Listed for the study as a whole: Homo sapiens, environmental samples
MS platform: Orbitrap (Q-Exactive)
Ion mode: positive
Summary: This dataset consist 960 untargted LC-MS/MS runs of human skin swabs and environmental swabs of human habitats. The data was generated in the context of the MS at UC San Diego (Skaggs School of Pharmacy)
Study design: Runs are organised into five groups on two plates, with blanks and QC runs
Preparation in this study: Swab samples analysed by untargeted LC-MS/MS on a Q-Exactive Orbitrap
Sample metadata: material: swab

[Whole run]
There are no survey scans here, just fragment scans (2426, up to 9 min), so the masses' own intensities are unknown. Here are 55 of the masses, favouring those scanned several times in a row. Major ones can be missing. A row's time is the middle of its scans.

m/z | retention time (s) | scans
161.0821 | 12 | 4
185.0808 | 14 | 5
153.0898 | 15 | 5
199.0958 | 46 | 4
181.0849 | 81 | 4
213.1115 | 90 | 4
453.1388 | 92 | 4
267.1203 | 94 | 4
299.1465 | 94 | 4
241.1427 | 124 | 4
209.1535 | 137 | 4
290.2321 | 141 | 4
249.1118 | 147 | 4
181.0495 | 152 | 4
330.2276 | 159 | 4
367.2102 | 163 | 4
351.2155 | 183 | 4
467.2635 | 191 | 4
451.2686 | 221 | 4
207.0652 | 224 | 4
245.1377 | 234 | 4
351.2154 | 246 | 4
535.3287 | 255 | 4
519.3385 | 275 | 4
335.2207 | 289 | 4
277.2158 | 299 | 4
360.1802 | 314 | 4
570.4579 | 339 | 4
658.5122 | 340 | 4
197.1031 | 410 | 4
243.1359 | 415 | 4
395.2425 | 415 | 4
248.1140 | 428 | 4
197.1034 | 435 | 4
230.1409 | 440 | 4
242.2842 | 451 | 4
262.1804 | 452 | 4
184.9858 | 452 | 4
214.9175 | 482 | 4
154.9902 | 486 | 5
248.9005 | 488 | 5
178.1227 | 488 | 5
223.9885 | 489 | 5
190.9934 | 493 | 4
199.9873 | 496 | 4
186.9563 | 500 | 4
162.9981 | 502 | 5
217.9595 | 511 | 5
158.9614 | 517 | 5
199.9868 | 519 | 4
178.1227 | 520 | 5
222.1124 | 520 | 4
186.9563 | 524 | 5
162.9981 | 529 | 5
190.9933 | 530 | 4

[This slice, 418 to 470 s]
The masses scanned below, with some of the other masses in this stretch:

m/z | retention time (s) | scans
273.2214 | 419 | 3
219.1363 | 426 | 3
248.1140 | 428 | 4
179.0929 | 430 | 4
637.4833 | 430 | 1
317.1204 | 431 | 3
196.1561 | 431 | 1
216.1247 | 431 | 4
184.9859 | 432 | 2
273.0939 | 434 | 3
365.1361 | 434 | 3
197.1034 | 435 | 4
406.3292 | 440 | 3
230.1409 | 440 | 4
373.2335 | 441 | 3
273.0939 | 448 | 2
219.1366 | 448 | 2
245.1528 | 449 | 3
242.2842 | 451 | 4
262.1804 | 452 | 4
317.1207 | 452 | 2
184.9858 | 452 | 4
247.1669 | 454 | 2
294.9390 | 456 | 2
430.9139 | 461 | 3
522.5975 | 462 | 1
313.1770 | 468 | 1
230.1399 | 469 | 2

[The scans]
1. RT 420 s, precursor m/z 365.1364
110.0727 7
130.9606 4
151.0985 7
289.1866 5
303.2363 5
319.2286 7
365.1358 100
Tentative composition C20H22NaO5+. A better scan would help confirm this.

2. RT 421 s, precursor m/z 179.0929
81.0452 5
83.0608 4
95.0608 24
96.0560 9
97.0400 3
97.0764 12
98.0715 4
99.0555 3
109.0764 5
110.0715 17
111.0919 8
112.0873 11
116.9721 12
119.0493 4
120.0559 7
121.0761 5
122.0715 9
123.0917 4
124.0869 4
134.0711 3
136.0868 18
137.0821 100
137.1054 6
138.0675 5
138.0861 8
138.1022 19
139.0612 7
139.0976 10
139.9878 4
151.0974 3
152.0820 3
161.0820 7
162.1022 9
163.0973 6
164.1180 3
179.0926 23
C8H11N4O+; most likely C8H10N4O as [M+H]+. No structure assigned. (p = 0.83).
Peak formulas, by exact mass: 81.0452 C4H5N2+ loss of C4H6N2O; 95.0608 C5H7N2+ loss of C3H4N2O; 96.0560 C4H6N3+ loss of C4H5NO; 97.0764 C5H9N2+ loss of C3H2N2O; 109.0764 C6H9N2+ loss of C2H2N2O; 110.0715 C5H8N3+ loss of C3H3NO; 111.0919 C6H11N2+ loss of C2N2O; 112.0873 C5H10N3+ loss of C3HNO; 120.0559 C6H6N3+ loss of C2H5NO; 121.0761 C7H9N2+ loss of CH2N2O; 122.0715 C6H8N3+ loss of C2H3NO; 136.0868 C7H10N3+ loss of HNCO; 137.0821 C6H9N4+ loss of C2H2O; 139.0612 C5H7N4O+ loss of C3H4; 161.0820 C8H9N4+ loss of H2O; 179.0926 precursor

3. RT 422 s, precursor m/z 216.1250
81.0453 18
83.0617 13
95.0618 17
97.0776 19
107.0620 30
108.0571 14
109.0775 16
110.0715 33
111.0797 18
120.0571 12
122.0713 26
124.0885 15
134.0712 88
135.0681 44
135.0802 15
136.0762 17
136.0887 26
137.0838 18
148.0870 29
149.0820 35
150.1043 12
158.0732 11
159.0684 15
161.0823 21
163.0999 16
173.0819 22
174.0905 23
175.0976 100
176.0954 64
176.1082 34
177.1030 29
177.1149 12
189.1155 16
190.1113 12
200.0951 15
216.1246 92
Composition C11H14N5+; not identified further. A better scan would help confirm this.

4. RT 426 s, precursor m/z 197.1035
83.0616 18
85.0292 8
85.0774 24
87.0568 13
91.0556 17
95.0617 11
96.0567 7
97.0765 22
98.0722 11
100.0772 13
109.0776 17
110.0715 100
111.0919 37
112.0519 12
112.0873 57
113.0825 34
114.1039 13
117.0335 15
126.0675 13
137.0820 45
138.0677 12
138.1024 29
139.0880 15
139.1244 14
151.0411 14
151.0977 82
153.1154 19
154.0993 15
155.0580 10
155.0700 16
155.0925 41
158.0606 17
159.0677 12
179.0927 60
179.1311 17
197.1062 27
C8H13N4O2+; most likely C8H12N4O2 as [M+H]+. No structure assigned. (p = 0.84).
Candidates for C8H12N4O2 [M+H]+, with the chance of each: 2-acetamido-3-(1H-imidazol-5-yl)propanamide, CC(=O)NC(Cc1cnc[nH]1)C(N)=O, p=0.09; N-acetyl-2-amino-3-(1H-imidazol-5-yl)propanamide, CC(=O)NC(=O)C(N)Cc1cnc[nH]1, p=0.06; CC(=N)NC(Cc1cnc[nH]1)C(=O)O (in silico), p=0.03; something else, p=0.82
Peak formulas, by exact mass: 85.0292 C4H5O2+; 97.0765 C5H9N2+; 98.0722 C4H8N3+ loss of C4H5NO2; 110.0715 C5H8N3+ loss of C3H5NO2; 111.0919 C6H11N2+ loss of C2H2N2O2; 112.0873 C5H10N3+ loss of C3H3NO2; 113.0825 C4H9N4+ loss of C4H4O2; 137.0820 C6H9N4+ loss of C2H4O2; 138.1024 C7H12N3+ loss of CHNO2; 151.0977 C7H11N4+ loss of CH2O2; 155.0700 C6H9N3O2+•; 155.0925 C6H11N4O+ loss of C2H2O; 179.0927 C8H11N4O+ loss of H2O

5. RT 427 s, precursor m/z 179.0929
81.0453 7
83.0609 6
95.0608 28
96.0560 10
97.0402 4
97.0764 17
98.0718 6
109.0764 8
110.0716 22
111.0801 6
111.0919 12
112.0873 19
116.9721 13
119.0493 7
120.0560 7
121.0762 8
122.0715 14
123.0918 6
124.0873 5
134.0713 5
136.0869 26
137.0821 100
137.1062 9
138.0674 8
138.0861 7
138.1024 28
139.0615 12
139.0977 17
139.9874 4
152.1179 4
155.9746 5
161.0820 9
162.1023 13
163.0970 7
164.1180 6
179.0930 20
C8H11N4O+; most likely C8H10N4O as [M+H]+. No structure assigned. (p = 0.83).
Peak formulas, by exact mass: 81.0453 C4H5N2+ loss of C4H6N2O; 83.0609 C4H7N2+ loss of C4H4N2O; 95.0608 C5H7N2+ loss of C3H4N2O; 96.0560 C4H6N3+ loss of C4H5NO; 97.0402 C4H5N2O+ loss of C4H6N2; 97.0764 C5H9N2+ loss of C3H2N2O; 98.0718 C4H8N3+ loss of C4H3NO; 109.0764 C6H9N2+ loss of C2H2N2O; 110.0716 C5H8N3+ loss of C3H3NO; 111.0919 C6H11N2+ loss of C2N2O; 112.0873 C5H10N3+ loss of C3HNO; 120.0560 C6H6N3+ loss of C2H5NO; 121.0762 C7H9N2+ loss of CH2N2O; 122.0715 C6H8N3+ loss of C2H3NO; 124.0873 C6H10N3+ loss of C2HNO; 134.0713 C7H8N3+ loss of CH3NO; 136.0869 C7H10N3+ loss of HNCO; 137.0821 C6H9N4+ loss of C2H2O; 139.0615 C5H7N4O+ loss of C3H4; 161.0820 C8H9N4+ loss of H2O; 179.0930 precursor

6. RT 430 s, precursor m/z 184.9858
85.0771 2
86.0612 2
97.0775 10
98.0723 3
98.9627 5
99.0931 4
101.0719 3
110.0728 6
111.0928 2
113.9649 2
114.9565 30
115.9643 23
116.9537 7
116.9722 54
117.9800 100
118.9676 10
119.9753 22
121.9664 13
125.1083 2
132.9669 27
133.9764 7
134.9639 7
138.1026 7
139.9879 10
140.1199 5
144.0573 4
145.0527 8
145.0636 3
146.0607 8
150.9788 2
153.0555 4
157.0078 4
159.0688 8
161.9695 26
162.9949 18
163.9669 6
Likely inorganic or metal-containing ion. (p = 0.80)

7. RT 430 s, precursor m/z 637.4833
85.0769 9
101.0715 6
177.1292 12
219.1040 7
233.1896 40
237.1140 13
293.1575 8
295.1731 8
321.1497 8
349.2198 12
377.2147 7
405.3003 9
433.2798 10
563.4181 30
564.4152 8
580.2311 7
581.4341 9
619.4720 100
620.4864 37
Neutral losses: H2O to 619.4720. Fragments with one fitting formula: 101.0715 C4H9N2O+.

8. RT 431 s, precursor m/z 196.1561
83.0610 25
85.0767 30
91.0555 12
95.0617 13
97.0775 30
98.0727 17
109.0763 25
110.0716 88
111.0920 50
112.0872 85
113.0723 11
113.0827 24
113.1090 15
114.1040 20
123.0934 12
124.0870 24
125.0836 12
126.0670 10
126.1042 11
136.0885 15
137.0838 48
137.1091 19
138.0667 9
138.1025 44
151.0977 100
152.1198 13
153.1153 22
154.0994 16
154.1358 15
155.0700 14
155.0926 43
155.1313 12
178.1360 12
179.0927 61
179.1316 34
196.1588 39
Tentative composition C9H18N5+. (p = 0.88).
Peak formulas, by exact mass: 83.0610 C4H7N2+; 85.0767 C4H9N2+; 109.0763 C6H9N2+ loss of C3H9N3; 110.0716 C5H8N3+ loss of C4H10N2; 111.0920 C6H11N2+ loss of C3H7N3; 112.0872 C5H10N3+ loss of C4H8N2; 113.0827 C4H9N4+ loss of C5H9N; 124.0870 C6H10N3+ loss of C3H8N2; 138.1025 C7H12N3+ loss of C2H6N2; 151.0977 C7H11N4+ loss of C2H7N

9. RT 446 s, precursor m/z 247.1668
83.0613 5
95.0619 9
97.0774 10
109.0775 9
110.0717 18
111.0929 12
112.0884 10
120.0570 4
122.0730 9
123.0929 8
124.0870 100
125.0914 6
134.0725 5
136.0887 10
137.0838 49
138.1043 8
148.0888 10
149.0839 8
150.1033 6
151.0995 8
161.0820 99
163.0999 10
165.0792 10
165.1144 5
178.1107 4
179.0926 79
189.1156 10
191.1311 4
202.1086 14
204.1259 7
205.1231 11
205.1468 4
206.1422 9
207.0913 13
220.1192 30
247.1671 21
Tentative composition C12H19N6+. Another ion of the same compound would help confirm this. (p = 0.88).
Peak formulas, by exact mass: 83.0613 C4H7N2+; 110.0717 C5H8N3+; 124.0870 C6H10N3+; 150.1033 C8H12N3+ loss of C4H7N3; 161.0820 C8H9N4+ loss of C4H10N2; 165.1144 C8H13N4+ loss of C4H6N2; 202.1086 C10H12N5+ loss of C2H7N; 247.1671 precursor

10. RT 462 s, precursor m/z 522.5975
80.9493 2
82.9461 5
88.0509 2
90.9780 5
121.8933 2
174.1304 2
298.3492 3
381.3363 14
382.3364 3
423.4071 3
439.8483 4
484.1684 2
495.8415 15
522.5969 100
Likely inorganic or metal-containing ion. A better scan would help confirm this. (p = 0.78)

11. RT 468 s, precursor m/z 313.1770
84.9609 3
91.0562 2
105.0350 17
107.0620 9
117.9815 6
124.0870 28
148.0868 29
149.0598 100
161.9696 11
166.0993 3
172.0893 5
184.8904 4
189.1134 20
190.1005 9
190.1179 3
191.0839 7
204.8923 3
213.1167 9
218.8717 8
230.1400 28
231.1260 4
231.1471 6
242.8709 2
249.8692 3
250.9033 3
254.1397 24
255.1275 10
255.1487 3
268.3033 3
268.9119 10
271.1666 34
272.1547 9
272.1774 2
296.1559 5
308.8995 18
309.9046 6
Tentative composition C16H21N6O+. Another ion of the same compound would help confirm this. (p = 0.72).
Peak formulas, by exact mass: 124.0870 C6H10N3+; 148.0868 C8H10N3+; 189.1134 C10H13N4+; 230.1400 C12H16N5+ loss of C4H5NO; 254.1397 C14H16N5+ loss of C2H5NO; 271.1666 C14H19N6+ loss of C2H2O

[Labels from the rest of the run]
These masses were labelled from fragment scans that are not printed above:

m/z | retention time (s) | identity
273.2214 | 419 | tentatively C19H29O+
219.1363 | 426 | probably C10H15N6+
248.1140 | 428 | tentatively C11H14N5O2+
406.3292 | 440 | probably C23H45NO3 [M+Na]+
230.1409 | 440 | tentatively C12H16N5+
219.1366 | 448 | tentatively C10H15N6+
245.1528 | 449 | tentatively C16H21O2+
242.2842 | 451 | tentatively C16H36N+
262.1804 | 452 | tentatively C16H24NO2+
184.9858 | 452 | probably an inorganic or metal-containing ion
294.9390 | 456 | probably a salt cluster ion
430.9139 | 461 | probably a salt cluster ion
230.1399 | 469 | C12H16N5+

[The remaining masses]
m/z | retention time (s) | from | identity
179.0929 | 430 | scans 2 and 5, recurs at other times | probably C8H10N4O [M+H]+ (perhaps background, or a peak's tail)
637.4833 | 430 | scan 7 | unassigned
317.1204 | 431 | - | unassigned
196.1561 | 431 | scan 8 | tentatively C9H18N5+
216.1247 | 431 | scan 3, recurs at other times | probably C11H14N5+ (perhaps background, or a peak's tail)
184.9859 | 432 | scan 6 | probably an inorganic or metal-containing ion
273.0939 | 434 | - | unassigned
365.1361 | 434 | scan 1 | tentatively C20H22NaO5+
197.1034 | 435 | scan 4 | probably C8H12N4O2 [M+H]+
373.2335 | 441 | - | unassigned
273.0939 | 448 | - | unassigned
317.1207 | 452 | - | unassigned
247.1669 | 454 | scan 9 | tentatively C12H19N6+
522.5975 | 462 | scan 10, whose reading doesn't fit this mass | unassigned
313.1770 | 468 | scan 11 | tentatively C16H21N6O+